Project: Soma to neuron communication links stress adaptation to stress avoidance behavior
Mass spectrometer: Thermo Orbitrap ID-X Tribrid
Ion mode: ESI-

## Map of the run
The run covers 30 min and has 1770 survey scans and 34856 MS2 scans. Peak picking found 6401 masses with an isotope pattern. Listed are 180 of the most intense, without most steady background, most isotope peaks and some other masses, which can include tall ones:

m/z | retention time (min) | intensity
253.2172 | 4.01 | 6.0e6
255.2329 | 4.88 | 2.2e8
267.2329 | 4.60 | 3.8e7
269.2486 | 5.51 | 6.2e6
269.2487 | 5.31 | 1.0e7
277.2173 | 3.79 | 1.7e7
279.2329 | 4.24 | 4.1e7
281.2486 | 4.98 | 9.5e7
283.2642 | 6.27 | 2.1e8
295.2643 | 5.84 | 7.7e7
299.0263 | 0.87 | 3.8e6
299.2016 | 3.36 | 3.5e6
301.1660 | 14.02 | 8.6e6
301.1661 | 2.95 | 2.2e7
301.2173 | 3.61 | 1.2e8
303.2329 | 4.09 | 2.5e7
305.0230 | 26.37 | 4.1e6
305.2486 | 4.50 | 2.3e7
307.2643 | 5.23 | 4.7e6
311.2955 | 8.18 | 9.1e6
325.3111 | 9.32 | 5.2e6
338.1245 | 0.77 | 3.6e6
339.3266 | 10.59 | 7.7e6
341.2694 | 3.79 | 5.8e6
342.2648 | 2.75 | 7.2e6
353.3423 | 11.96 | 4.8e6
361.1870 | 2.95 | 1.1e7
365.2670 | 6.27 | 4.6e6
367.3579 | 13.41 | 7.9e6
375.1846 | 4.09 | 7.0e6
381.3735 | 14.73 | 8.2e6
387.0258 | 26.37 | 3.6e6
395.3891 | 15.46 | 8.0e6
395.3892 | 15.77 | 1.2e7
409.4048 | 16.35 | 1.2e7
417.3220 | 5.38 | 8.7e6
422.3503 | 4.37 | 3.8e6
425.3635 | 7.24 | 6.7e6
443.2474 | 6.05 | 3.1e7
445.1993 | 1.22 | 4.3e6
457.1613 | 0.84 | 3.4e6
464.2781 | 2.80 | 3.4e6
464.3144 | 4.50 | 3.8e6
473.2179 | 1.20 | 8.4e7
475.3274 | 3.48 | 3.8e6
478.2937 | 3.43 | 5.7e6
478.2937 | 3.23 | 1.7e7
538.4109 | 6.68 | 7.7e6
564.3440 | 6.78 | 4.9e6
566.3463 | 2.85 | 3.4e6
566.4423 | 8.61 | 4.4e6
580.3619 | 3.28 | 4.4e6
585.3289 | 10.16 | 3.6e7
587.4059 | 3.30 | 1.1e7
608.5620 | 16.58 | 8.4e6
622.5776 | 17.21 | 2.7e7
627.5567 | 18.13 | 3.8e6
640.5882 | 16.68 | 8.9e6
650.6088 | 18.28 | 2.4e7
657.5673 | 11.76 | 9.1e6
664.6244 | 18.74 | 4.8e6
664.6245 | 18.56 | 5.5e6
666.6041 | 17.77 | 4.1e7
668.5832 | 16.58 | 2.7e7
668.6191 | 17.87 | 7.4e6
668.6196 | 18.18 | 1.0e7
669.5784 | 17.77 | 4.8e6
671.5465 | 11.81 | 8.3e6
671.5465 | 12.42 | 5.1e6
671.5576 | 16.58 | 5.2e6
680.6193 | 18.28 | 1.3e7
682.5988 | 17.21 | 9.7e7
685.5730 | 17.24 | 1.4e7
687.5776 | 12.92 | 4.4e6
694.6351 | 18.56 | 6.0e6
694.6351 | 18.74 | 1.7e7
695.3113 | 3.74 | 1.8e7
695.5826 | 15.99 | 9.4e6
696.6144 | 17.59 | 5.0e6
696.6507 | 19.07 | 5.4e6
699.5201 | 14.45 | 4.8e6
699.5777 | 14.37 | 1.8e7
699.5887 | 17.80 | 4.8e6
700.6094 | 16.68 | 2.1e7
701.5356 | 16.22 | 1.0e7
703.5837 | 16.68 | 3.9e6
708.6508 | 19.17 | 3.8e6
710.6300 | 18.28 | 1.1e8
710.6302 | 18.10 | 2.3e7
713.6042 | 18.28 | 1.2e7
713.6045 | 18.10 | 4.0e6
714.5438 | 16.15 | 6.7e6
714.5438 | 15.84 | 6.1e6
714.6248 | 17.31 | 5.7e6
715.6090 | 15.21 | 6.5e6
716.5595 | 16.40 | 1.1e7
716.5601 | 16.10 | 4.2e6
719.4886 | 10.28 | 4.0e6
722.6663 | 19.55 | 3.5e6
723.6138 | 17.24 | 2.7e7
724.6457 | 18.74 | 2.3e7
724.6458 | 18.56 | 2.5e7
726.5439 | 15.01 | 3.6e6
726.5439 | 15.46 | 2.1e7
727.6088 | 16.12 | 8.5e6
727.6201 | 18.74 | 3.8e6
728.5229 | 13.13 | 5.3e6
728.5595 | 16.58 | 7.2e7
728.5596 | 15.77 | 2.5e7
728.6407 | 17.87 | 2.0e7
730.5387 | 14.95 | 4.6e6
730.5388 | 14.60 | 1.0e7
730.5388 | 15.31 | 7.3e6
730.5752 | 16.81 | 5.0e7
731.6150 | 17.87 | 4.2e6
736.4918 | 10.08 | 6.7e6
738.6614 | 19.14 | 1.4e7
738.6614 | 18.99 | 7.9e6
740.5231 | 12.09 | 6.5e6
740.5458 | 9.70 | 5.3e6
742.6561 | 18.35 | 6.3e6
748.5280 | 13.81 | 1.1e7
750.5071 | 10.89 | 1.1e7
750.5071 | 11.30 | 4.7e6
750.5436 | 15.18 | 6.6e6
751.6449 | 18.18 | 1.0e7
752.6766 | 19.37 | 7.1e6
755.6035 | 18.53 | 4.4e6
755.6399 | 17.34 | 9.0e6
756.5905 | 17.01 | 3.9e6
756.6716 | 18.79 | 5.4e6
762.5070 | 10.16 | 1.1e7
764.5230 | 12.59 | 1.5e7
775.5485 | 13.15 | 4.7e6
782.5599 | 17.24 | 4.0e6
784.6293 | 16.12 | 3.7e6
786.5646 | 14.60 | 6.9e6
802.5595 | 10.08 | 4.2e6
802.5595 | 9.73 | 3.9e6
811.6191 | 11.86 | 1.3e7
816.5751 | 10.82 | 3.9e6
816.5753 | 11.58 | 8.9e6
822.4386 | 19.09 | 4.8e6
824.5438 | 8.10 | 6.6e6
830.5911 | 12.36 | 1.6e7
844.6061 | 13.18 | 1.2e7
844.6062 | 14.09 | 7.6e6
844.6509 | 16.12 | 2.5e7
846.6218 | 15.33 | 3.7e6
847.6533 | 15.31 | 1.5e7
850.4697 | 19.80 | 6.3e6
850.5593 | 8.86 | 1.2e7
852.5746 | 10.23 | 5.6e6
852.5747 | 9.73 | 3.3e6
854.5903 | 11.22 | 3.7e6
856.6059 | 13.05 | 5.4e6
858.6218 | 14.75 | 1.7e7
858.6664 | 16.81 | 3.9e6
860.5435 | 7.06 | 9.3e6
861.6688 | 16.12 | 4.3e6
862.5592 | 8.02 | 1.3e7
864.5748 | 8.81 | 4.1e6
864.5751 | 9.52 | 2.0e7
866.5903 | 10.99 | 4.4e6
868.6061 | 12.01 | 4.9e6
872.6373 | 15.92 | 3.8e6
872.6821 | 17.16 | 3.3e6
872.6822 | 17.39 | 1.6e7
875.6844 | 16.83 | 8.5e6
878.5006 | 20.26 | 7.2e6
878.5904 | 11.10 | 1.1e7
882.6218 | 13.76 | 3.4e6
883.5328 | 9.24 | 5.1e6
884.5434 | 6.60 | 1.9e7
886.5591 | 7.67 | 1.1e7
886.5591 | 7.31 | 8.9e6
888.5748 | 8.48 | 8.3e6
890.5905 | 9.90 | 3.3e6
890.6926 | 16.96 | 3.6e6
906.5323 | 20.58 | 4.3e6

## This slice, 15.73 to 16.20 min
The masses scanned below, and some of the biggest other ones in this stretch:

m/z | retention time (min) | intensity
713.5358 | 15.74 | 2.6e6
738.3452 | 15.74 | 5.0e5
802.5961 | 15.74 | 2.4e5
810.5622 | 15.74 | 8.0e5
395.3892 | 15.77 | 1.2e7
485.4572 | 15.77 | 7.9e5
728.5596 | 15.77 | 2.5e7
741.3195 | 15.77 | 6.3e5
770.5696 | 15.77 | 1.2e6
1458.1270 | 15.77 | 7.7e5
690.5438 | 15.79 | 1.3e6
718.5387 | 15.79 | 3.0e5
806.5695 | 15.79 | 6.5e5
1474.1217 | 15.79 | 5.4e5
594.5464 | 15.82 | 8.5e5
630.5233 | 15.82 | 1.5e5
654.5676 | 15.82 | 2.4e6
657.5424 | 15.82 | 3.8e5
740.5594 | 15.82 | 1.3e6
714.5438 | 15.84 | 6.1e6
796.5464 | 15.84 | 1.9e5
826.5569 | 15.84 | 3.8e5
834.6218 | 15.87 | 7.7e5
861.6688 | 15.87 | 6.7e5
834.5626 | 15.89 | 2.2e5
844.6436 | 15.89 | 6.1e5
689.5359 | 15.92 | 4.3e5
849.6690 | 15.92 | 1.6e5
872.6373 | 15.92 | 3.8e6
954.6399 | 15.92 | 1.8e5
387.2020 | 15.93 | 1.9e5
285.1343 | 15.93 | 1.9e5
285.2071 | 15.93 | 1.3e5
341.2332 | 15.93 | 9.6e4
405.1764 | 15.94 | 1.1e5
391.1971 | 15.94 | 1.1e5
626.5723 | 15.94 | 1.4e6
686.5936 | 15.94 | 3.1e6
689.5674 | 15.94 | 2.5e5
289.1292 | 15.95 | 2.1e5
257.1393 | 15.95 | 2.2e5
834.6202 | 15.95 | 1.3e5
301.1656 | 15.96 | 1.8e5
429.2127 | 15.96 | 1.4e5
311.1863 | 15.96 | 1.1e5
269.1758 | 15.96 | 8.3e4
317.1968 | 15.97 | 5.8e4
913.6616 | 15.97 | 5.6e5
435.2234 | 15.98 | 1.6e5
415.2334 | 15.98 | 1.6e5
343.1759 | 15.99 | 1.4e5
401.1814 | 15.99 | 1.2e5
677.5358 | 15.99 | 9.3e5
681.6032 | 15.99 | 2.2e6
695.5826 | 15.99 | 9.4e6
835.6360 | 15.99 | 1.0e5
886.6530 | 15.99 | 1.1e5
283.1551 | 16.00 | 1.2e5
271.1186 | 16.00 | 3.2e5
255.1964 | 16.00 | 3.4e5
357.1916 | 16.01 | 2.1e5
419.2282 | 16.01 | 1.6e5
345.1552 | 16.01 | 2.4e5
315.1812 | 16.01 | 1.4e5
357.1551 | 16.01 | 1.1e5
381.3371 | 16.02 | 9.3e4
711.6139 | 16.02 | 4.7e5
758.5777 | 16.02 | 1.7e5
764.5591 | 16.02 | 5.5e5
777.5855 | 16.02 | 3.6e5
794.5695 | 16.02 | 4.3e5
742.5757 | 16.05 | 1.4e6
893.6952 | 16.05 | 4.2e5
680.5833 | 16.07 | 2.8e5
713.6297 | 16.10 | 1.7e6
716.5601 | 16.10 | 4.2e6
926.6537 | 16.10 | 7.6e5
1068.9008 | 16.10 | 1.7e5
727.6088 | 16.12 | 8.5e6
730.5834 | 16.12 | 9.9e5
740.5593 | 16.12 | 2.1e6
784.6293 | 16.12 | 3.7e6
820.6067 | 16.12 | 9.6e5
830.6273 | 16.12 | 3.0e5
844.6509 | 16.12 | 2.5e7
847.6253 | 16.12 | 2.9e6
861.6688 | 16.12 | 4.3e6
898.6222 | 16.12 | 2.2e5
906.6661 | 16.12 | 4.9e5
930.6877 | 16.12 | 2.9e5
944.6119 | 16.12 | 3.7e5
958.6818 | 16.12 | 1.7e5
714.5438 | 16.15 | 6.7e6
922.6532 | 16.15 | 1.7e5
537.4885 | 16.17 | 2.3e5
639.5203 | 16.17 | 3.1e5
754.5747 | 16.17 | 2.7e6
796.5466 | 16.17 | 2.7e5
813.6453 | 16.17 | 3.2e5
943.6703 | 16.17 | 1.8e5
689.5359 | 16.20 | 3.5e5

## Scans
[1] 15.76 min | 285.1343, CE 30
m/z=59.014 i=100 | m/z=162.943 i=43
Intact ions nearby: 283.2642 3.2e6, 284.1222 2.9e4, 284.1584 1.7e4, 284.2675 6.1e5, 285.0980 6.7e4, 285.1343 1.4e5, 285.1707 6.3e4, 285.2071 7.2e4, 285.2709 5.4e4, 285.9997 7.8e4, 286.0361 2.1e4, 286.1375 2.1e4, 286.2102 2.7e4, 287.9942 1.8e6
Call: Tentative composition C14H21O6-. A better scan would help confirm this. The spectrum may be mixed.
Peaks: 59.014 C2H3O2-

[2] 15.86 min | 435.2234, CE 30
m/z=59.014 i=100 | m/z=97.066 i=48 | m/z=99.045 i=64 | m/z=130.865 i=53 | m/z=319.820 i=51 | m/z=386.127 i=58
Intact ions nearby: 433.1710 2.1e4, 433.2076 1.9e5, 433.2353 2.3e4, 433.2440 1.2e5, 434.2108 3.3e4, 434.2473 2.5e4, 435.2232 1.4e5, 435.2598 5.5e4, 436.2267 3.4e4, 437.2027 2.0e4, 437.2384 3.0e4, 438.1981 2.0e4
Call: Tentative composition C20H35O10-. A better scan would help confirm this.
Peaks: 59.014 C2H3O2-; 97.066 C6H9O-; 99.045 C5H7O2-

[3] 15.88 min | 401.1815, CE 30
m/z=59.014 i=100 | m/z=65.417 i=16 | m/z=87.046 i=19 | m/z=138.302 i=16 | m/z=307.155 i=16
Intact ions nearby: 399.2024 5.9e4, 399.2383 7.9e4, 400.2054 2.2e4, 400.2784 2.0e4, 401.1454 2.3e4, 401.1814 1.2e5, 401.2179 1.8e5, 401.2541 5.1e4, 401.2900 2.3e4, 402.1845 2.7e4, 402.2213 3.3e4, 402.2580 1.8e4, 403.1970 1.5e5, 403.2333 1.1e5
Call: The ion is C19H29O9-. The spectrum may be mixed.
Peaks: 59.014 C2H3O2-; 87.046 C4H7O2-; 307.155 C17H23O5- (loss of C2H6O4)

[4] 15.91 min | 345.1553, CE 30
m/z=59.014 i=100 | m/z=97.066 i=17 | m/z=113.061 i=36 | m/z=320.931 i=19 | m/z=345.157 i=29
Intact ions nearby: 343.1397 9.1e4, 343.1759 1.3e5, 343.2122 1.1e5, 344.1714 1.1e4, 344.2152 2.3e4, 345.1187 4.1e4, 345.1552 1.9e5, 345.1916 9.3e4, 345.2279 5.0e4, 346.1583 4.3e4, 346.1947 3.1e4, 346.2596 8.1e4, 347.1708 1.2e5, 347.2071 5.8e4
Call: The ion is C16H25O8-.
Peaks: 59.014 C2H3O2-; 97.066 C6H9O-; 113.061 C6H9O2-; 345.157 C16H25O8- (precursor)

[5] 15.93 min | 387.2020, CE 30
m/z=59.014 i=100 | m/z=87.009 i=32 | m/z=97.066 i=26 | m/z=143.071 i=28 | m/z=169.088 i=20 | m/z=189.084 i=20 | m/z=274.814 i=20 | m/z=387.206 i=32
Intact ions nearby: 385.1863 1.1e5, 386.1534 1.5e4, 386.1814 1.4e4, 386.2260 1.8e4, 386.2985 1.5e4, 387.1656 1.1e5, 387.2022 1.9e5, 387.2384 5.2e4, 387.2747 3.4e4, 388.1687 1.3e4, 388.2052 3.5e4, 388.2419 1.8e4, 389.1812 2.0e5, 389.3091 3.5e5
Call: The ion is C19H31O8-.
Peaks: 59.014 C2H3O2-; 87.009 C3H3O3-; 97.066 C6H9O-; 143.071 C7H11O3-; 169.088 C9H13O3-; 387.206 C19H31O8- (precursor)

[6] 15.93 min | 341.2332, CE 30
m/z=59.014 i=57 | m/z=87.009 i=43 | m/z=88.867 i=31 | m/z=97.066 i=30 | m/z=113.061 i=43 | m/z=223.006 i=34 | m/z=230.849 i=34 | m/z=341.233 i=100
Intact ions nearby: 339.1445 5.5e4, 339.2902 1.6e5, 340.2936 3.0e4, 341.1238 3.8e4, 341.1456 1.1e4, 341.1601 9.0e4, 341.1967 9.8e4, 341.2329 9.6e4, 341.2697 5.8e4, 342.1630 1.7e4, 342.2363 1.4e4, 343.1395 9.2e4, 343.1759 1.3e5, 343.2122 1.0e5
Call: Tentative composition C19H33O5-. The spectrum may be mixed.
Peaks: 59.014 C2H3O2-; 87.009 C3H3O3-; 97.066 C6H9O-; 113.061 C6H9O2-; 341.233 C19H33O5- (precursor)

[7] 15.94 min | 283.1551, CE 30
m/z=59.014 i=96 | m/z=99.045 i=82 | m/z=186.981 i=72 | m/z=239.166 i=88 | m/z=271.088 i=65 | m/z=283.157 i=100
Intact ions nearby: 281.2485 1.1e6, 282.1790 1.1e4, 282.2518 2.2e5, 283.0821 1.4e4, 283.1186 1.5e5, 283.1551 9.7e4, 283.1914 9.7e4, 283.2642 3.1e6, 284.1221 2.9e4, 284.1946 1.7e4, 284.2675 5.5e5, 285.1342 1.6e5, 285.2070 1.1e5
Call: The ion is C15H23O5-.
Peaks: 59.014 C2H3O2-; 99.045 C5H7O2-; 239.166 C14H23O3- (loss of CO2); 283.157 C15H23O5- (precursor)

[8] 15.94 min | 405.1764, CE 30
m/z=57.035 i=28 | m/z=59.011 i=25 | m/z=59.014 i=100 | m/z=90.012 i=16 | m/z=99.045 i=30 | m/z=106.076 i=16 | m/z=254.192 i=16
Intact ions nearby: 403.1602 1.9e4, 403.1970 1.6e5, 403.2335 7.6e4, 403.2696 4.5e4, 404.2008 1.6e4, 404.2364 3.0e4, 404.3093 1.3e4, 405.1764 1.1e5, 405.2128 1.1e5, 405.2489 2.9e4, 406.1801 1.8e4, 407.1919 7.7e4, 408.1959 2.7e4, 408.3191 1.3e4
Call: Tentative composition C18H29O10-. The spectrum may be mixed.
Peaks: 57.035 C3H5O-; 59.014 C2H3O2-; 99.045 C5H7O2-

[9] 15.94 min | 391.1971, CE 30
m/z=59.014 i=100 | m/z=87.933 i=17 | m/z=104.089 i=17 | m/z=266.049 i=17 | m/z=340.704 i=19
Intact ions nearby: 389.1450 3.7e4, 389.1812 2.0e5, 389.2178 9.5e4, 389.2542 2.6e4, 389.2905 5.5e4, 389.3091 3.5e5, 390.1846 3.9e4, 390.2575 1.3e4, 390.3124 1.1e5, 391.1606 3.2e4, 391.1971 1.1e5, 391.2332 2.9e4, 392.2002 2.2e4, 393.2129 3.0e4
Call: Tentative composition C18H31O9-.
Peaks: 59.014 C2H3O2-

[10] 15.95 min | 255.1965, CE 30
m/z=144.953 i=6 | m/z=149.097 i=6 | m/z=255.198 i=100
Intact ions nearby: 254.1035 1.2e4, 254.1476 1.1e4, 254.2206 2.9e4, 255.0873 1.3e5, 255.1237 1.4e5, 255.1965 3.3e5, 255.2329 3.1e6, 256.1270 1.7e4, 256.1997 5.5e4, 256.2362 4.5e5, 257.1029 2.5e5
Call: Tentative composition C15H27O3-. A better scan would help confirm this. The spectrum may be mixed.

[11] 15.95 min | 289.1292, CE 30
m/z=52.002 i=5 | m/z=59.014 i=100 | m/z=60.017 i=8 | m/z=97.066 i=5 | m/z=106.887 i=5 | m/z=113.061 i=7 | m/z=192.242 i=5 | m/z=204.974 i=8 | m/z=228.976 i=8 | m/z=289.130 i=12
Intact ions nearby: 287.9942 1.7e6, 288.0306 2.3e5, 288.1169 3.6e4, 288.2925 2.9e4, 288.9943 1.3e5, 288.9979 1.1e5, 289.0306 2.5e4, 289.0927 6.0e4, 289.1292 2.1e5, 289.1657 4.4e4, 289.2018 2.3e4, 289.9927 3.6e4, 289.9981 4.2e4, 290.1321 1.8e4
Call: The ion is C13H21O7-. A better scan would help confirm this. The spectrum may be mixed.
Peaks: 59.014 C2H3O2-; 97.066 C6H9O-; 113.061 C6H9O2-; 289.130 C13H21O7- (precursor)

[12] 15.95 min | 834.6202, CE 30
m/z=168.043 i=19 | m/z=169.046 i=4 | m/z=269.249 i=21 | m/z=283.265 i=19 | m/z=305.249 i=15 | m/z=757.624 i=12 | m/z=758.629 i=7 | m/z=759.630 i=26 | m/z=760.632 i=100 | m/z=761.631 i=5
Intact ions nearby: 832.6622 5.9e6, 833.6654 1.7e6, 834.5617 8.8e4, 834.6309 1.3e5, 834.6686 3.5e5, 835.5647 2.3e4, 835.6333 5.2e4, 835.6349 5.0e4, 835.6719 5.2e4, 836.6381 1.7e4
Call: Tentative composition C45H89NO10P-. A better scan would help confirm this.

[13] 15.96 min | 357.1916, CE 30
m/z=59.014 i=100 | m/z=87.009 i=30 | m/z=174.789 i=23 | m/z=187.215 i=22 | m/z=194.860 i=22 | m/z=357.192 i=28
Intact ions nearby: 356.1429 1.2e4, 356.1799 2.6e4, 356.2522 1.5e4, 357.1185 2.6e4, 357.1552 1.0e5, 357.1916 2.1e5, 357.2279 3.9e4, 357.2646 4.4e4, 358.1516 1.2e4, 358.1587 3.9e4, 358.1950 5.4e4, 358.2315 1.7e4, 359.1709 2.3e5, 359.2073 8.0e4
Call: Tentative composition C18H29O7-. The spectrum may be mixed.
Peaks: 59.014 C2H3O2-; 87.009 C3H3O3-; 357.192 C18H29O7- (precursor)

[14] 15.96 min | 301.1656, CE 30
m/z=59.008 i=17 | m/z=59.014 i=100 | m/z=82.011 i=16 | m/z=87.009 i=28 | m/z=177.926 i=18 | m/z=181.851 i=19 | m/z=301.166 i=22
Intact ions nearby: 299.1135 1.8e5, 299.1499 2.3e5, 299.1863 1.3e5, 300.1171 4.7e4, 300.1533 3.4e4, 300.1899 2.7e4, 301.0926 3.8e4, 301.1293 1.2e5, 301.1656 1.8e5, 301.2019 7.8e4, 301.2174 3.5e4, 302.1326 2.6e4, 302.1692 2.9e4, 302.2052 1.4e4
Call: Tentative composition C15H25O6-. The spectrum may be mixed.
Peaks: 59.014 C2H3O2-; 87.009 C3H3O3-; 301.166 C15H25O6- (precursor)

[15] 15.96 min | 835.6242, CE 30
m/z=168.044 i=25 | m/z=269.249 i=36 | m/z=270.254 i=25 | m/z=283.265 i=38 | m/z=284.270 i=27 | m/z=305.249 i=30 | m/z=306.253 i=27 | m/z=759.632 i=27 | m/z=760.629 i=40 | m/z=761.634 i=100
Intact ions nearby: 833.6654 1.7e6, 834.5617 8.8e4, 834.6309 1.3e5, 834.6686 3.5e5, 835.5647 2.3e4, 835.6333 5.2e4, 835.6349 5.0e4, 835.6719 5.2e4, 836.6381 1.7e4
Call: Tentative composition C45H89NO10P-. What was isolated is the M+1 isotope of that ion.

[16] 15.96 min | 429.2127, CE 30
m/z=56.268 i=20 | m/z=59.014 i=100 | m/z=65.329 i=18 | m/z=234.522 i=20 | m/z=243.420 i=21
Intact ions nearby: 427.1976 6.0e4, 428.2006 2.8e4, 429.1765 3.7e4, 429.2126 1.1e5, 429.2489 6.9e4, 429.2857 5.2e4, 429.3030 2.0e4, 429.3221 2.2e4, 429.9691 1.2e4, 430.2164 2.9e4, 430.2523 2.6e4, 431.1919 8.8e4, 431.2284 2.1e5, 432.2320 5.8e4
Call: The ion is C21H33O9-. A better scan would help confirm this. The spectrum may be mixed.
Peaks: 59.014 C2H3O2-

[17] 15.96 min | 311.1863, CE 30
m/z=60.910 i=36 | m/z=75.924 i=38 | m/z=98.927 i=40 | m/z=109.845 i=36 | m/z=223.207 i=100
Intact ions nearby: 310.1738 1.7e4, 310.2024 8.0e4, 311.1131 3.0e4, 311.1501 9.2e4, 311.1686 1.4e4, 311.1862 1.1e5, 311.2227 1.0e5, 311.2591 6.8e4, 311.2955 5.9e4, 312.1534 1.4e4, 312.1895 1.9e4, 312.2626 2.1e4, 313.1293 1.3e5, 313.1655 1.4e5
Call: Tentative composition C17H27O5-. The spectrum may be mixed.

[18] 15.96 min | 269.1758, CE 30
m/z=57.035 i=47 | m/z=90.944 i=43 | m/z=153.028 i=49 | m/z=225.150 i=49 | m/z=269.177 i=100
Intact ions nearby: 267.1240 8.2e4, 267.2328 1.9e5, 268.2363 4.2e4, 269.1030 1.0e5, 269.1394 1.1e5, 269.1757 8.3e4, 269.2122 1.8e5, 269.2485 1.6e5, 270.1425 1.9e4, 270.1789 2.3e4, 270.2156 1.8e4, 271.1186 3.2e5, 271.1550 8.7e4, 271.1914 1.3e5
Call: Ion C15H25O4-, likely [M-H]- of C15H26O4; structure open. The spectrum may be mixed.
Peaks: 57.035 C3H5O-; 225.150 C13H21O3- (loss of C2H4O); 269.177 C15H25O4- (precursor)

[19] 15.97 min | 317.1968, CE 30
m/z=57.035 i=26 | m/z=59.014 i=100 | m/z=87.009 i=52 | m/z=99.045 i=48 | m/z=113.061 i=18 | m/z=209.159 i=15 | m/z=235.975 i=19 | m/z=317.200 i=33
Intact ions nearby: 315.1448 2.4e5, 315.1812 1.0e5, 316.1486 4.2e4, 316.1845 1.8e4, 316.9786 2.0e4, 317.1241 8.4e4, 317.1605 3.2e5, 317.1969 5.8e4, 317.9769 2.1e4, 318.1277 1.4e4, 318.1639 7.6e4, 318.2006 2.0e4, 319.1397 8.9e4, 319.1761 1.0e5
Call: The ion is C16H29O6-.
Peaks: 57.035 C3H5O-; 59.014 C2H3O2-; 87.009 C3H3O3-; 99.045 C5H7O2-; 113.061 C6H9O2-; 317.200 C16H29O6- (precursor)

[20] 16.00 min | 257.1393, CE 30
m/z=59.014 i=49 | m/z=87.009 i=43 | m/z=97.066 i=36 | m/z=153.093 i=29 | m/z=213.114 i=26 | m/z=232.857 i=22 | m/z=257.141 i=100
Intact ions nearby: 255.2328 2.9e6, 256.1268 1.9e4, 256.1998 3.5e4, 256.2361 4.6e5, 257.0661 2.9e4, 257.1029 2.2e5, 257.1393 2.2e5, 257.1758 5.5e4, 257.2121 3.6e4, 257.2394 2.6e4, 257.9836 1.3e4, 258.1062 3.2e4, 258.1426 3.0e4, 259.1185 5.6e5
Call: The ion is C13H21O5-.
Peaks: 59.014 C2H3O2-; 87.009 C3H3O3-; 97.066 C6H9O-; 153.093 C9H13O2-; 257.141 C13H21O5- (precursor)

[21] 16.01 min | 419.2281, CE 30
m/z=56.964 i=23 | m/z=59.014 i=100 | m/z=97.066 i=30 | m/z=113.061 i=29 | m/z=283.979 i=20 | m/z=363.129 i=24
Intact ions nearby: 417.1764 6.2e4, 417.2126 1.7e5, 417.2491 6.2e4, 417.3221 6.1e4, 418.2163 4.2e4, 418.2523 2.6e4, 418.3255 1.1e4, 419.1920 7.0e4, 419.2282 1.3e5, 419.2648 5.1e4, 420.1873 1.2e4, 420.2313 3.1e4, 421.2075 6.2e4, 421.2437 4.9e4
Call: The ion is C20H35O9-.
Peaks: 59.014 C2H3O2-; 97.066 C6H9O-; 113.061 C6H9O2-

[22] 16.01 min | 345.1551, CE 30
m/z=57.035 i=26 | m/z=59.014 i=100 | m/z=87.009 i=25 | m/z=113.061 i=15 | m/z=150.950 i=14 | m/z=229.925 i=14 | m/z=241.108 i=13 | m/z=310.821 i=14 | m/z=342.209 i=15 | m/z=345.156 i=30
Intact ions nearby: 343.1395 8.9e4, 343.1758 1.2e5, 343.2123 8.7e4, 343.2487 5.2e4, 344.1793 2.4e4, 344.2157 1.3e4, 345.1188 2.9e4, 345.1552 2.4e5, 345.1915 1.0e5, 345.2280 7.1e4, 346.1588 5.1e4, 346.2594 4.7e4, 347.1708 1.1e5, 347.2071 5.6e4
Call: The ion is C16H25O8-.
Peaks: 57.035 C3H5O-; 59.014 C2H3O2-; 87.009 C3H3O3-; 113.061 C6H9O2-; 241.108 C12H17O5-; 345.156 C16H25O8- (precursor)

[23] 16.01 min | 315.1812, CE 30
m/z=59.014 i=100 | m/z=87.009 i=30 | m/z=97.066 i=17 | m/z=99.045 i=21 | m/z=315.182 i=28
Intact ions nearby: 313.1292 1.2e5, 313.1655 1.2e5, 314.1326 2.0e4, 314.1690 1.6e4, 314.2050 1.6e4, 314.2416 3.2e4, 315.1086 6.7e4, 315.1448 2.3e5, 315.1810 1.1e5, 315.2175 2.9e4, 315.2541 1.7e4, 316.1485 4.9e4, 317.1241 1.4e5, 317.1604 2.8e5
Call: The ion is C16H27O6-.
Peaks: 59.014 C2H3O2-; 87.009 C3H3O3-; 97.066 C6H9O-; 99.045 C5H7O2-; 315.182 C16H27O6- (precursor)

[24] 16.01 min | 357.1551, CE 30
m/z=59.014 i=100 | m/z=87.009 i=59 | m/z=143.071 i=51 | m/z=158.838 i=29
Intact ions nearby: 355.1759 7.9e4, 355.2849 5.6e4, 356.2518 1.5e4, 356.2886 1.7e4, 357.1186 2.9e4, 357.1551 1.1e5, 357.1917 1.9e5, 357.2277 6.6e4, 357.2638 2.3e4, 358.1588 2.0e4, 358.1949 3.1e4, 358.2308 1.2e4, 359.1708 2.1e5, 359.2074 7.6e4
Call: The ion is C17H25O8-.
Peaks: 59.014 C2H3O2-; 87.009 C3H3O3-; 143.071 C7H11O3-

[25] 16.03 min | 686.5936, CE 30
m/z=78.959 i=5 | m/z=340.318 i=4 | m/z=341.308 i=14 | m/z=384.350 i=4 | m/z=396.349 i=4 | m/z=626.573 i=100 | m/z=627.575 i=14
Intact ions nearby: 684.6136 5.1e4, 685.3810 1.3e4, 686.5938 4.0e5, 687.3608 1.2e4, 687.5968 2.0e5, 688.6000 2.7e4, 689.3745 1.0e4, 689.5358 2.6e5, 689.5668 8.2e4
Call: The ion is C40H80NO7-. Likely class: Sphingolipids.
Peaks: 341.308 C24H39N-•; 396.349 C24H46NO3-; 626.573 C38H76NO5- (loss of C2H4O2)

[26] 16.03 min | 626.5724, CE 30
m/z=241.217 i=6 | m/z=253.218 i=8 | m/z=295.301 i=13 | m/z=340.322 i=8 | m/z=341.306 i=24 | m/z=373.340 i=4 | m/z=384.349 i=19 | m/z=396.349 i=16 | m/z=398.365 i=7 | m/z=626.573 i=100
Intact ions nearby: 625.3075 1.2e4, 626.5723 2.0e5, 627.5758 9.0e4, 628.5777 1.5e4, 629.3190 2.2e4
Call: Elutes with scan 25, and together they fit one molecule, C38H77NO5, as [M+CH3COO]- there and [M-H]- here. The ion is then C38H76NO5-.
Peaks: 241.217 C15H29O2-; 253.218 C16H29O2-; 295.301 C20H39O-; 340.322 C21H42NO2-; 341.306 C21H41O3-; 384.349 C23H46NO3-; 396.349 C24H46NO3-; 398.365 C24H48NO3-; 626.573 C38H76NO5- (precursor)

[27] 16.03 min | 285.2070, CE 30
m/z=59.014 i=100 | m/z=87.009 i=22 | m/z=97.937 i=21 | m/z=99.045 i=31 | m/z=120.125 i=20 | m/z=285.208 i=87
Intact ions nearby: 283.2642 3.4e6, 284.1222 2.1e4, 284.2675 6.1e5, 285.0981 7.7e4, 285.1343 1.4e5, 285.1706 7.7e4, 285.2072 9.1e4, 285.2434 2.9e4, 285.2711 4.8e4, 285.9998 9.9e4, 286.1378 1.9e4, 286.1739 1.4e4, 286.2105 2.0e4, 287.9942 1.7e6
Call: The ion is C16H29O4-.
Peaks: 59.014 C2H3O2-; 87.009 C3H3O3-; 99.045 C5H7O2-; 285.208 C16H29O4- (precursor)

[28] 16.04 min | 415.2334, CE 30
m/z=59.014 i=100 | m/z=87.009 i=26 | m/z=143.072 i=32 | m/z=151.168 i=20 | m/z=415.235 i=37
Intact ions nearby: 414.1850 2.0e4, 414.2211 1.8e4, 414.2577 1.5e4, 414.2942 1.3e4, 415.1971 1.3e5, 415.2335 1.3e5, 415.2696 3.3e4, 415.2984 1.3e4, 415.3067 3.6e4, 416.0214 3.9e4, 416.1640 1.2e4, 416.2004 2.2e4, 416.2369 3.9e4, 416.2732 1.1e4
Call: The ion is C21H35O8-.
Peaks: 59.014 C2H3O2-; 87.009 C3H3O3-; 143.072 C7H11O3-; 415.235 C21H35O8- (precursor)

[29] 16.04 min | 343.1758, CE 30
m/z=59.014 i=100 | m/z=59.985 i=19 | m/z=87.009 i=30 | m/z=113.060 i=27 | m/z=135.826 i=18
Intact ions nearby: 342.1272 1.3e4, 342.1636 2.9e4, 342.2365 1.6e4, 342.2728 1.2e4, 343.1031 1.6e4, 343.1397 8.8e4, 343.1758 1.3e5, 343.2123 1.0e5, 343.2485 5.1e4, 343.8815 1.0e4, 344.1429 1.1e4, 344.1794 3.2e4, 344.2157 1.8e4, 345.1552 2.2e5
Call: The ion is C17H27O7-.
Peaks: 59.014 C2H3O2-; 87.009 C3H3O3-; 113.060 C6H9O2-

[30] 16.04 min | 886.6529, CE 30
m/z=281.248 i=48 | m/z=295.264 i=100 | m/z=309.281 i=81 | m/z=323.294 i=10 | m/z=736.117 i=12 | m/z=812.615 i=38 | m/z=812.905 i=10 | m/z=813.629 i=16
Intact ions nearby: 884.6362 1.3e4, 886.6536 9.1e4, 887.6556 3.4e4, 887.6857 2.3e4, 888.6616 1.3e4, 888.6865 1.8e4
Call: [M+CH3COO]- of PC 19:1_20:1, C47H90NO8P (rule-based lipid annotation).
Peaks: 281.248 C18H33O2-; 295.264 C19H35O2-; 309.281 C20H37O2-

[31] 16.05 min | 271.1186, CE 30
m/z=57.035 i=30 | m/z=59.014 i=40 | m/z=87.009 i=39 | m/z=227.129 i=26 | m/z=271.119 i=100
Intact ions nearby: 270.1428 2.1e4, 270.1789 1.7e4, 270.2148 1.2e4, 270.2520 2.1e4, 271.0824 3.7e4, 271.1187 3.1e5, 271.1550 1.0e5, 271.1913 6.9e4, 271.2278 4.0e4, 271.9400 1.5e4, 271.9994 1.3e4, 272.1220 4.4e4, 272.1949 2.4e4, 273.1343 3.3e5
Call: The ion is C13H19O6-.
Peaks: 57.035 C3H5O-; 59.014 C2H3O2-; 87.009 C3H3O3-; 227.129 C12H19O4- (loss of CO2); 271.119 C13H19O6- (precursor)

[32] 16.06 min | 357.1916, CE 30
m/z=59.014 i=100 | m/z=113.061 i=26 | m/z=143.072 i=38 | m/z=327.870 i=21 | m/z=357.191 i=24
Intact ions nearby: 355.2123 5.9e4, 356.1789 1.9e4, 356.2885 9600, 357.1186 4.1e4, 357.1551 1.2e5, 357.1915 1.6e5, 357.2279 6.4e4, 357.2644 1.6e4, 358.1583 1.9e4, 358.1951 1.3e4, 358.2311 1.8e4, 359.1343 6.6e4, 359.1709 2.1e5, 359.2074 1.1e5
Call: The ion is C18H29O7-.
Peaks: 59.014 C2H3O2-; 113.061 C6H9O2-; 143.072 C7H11O3-; 357.191 C18H29O7- (precursor)

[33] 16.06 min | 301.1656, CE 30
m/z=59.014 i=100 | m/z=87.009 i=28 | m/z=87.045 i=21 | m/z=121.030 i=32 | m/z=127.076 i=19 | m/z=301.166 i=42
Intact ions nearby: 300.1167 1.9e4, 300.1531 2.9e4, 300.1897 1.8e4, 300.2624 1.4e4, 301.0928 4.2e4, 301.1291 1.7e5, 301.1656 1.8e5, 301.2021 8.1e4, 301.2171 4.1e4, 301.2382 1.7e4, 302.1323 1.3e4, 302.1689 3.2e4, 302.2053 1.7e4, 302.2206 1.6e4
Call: The ion is C15H25O6-.
Peaks: 59.014 C2H3O2-; 87.009 C3H3O3-; 87.045 C4H7O2-; 121.030 C7H5O2-; 127.076 C7H11O2-; 301.166 C15H25O6- (precursor)

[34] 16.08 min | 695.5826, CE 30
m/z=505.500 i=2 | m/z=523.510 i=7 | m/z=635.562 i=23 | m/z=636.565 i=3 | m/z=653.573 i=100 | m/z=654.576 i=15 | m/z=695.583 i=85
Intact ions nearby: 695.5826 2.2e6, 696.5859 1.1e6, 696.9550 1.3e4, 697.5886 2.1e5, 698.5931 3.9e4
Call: The ion is C42H79O7-.
Peaks: 523.510 C34H67O3-; 635.562 C40H75O5- (loss of C2H4O2); 653.573 C40H77O6- (loss of C2H2O); 695.583 C42H79O7- (precursor)

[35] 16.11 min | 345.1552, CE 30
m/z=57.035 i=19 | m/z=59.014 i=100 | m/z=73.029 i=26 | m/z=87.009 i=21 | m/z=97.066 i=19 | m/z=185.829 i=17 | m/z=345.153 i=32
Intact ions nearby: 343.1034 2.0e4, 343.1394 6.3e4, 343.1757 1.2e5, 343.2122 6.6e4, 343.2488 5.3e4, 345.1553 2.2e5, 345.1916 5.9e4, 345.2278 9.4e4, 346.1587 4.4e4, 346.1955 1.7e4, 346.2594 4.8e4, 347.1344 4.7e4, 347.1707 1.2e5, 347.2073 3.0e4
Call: The ion is C16H25O8-.
Peaks: 57.035 C3H5O-; 59.014 C2H3O2-; 73.029 C3H5O2-; 87.009 C3H3O3-; 97.066 C6H9O-; 345.153 C16H25O8- (precursor)

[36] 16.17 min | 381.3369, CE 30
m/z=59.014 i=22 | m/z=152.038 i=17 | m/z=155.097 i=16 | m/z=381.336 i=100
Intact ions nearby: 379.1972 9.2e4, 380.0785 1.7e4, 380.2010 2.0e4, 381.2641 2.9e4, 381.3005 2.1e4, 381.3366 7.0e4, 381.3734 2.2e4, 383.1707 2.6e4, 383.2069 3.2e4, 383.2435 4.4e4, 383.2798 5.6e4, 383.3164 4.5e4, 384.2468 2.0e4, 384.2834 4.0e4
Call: The ion is C24H45O3-. A better scan would help confirm this. The spectrum may be mixed.

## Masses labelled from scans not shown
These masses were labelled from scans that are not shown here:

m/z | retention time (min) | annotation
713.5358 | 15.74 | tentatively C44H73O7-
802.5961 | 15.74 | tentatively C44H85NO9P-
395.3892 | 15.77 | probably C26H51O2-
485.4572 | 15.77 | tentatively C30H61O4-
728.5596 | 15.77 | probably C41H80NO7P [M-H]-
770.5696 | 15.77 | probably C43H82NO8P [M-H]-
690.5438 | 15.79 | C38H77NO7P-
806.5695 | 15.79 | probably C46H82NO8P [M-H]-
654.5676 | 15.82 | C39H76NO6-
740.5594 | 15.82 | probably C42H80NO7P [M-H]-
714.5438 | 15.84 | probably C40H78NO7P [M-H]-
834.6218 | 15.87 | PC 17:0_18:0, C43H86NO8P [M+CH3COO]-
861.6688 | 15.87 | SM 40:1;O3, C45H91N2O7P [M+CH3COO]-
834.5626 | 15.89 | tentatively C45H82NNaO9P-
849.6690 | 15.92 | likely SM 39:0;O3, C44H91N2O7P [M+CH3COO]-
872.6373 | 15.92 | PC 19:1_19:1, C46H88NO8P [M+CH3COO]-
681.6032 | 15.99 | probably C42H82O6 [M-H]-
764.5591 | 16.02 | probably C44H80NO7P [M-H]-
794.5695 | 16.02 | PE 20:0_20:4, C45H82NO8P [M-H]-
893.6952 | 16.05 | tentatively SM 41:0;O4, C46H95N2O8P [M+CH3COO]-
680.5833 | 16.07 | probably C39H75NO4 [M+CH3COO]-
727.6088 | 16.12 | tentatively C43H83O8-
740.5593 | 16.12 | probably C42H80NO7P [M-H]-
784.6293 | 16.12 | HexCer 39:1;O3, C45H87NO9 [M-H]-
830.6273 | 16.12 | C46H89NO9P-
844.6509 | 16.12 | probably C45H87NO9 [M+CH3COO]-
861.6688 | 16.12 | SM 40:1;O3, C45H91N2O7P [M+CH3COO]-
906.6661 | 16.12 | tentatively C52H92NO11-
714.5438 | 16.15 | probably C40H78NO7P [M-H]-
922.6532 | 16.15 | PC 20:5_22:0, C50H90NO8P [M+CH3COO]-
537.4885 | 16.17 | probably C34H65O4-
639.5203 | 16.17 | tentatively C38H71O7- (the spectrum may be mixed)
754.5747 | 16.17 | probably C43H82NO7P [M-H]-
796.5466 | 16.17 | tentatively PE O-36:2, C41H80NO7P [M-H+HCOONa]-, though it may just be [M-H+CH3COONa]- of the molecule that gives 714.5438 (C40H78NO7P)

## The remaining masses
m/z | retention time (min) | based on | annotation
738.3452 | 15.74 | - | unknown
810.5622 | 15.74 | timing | probably [M-H+CH3COONa]- of the molecule that gives 728.5596 (C41H80NO7P)
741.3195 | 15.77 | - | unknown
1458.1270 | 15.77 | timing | probably [2M-H]- of the molecule that gives 728.5596 (C41H80NO7P)
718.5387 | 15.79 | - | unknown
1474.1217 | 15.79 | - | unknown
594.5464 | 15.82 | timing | probably [M-H]- of the molecule that gives 654.5676 (C37H73NO4)
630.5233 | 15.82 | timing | probably [M+Cl]- of the molecule that gives 654.5676 (C37H73NO4)
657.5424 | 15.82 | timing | probably [M+NO3]- of the molecule that gives 654.5676 (C37H73NO4)
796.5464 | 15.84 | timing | probably [M-H+CH3COONa]- of the molecule that gives 714.5438 (C40H78NO7P)
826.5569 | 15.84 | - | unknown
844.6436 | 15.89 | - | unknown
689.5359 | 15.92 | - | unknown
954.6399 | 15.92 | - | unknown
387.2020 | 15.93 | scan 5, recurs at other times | C19H31O8- (perhaps background, or a peak's tail)
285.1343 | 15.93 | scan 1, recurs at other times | tentatively C14H21O6- (the spectrum may be mixed) (perhaps background, or a peak's tail)
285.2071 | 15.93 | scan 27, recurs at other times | C16H29O4- (perhaps background, or a peak's tail)
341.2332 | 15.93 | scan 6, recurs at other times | tentatively C19H33O5- (the spectrum may be mixed) (perhaps background, or a peak's tail)
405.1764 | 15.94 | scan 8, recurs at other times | tentatively C18H29O10- (the spectrum may be mixed) (perhaps background, or a peak's tail)
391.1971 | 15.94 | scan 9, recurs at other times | tentatively C18H31O9- (perhaps background, or a peak's tail)
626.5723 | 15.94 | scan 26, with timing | probably [M-H]- of the molecule that gives 686.5936 (C38H77NO5)
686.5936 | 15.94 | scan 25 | C40H80NO7-, which with 626.5723 and 689.5674 fits [M+CH3COO]- of C38H77NO5
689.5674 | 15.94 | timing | probably [M+NO3]- of the molecule that gives 686.5936 (C38H77NO5)
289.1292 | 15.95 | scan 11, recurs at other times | probably C13H21O7- (the spectrum may be mixed) (perhaps background, or a peak's tail)
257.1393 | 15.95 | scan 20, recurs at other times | C13H21O5- (perhaps background, or a peak's tail)
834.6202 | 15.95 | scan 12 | tentatively C45H89NO10P-
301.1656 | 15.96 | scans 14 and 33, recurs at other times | tentatively C15H25O6- (the spectrum may be mixed) (perhaps background, or a peak's tail)
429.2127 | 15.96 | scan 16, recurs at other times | probably C21H33O9- (the spectrum may be mixed) (perhaps background, or a peak's tail)
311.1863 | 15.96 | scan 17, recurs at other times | tentatively C17H27O5- (the spectrum may be mixed) (perhaps background, or a peak's tail)
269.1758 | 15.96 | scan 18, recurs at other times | probably C15H26O4 [M-H]- (the spectrum may be mixed) (perhaps background, or a peak's tail)
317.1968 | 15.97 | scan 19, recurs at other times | C16H29O6- (perhaps background, or a peak's tail)
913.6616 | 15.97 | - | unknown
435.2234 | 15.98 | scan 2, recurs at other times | tentatively C20H35O10- (perhaps background, or a peak's tail)
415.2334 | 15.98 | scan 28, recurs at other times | C21H35O8- (perhaps background, or a peak's tail)
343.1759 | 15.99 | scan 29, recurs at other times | C17H27O7- (perhaps background, or a peak's tail)
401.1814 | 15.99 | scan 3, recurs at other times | C19H29O9- (the spectrum may be mixed) (perhaps background, or a peak's tail)
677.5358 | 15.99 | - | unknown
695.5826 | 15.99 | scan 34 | C42H79O7-, which with 758.5777 and 777.5855 fits [M-H]- of C42H80O7
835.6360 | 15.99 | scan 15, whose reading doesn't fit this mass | unknown
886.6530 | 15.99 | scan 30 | PC 19:1_20:1, C47H90NO8P [M+CH3COO]-
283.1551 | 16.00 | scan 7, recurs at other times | C15H23O5- (perhaps background, or a peak's tail)
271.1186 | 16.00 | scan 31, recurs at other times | C13H19O6- (perhaps background, or a peak's tail)
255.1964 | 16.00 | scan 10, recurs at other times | tentatively C15H27O3- (the spectrum may be mixed) (perhaps background, or a peak's tail)
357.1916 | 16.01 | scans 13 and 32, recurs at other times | tentatively C18H29O7- (the spectrum may be mixed) (perhaps background, or a peak's tail)
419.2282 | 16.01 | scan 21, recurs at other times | C20H35O9- (perhaps background, or a peak's tail)
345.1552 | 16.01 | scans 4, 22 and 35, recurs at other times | C16H25O8- (perhaps background, or a peak's tail)
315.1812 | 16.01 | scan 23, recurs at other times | C16H27O6- (perhaps background, or a peak's tail)
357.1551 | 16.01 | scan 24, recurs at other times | C17H25O8- (perhaps background, or a peak's tail)
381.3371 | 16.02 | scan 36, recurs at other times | probably C24H45O3- (the spectrum may be mixed) (perhaps background, or a peak's tail)
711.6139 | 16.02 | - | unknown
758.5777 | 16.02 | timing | probably [M+NO3]- of the molecule that gives 695.5826 (C42H80O7)
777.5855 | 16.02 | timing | probably [M-H+CH3COONa]- of the molecule that gives 695.5826 (C42H80O7)
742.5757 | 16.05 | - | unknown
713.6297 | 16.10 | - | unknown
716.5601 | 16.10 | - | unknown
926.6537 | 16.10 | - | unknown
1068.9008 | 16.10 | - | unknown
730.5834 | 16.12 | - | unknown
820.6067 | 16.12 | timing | probably [M+Cl]- of the molecule that gives 784.6293 (HexCer 39:1;O3)
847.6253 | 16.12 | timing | probably [M+NO3]- of the molecule that gives 784.6293 (HexCer 39:1;O3)
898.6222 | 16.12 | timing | probably [M+CF3COO]- of the molecule that gives 784.6293 (HexCer 39:1;O3)
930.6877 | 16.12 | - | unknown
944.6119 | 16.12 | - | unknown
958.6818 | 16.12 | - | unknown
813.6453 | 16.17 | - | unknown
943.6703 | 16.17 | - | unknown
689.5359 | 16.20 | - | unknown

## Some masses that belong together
- At 15.77 min, 3 masses probably come from one molecule, C41H80NO7P: 728.5596 [M-H]-, 810.5622 [M-H+CH3COONa]- and 1458.1270 [2M-H]-.
- At 15.82 min, 4 masses probably come from one molecule, C37H73NO4: 654.5676 [M+CH3COO]-, 594.5464 [M-H]-, 630.5233 [M+Cl]- and 657.5424 [M+NO3]-.
- At 15.84 min, 2 masses probably come from one molecule, C40H78NO7P: 714.5438 [M-H]- and 796.5464 [M-H+CH3COONa]-.
- At 15.94 min, 3 masses probably come from one molecule, C38H77NO5: 686.5936 [M+CH3COO]-, 626.5723 [M-H]- and 689.5674 [M+NO3]-.
- At 15.99 min, 3 masses probably come from one molecule, C42H80O7: 695.5826 [M-H]-, 758.5777 [M+NO3]- and 777.5855 [M-H+CH3COONa]-.
- At 16.12 min, 4 masses probably come from one molecule, HexCer 39:1;O3 (C45H87NO9): 784.6293 [M-H]-, 820.6067 [M+Cl]-, 847.6253 [M+NO3]- and 898.6222 [M+CF3COO]-.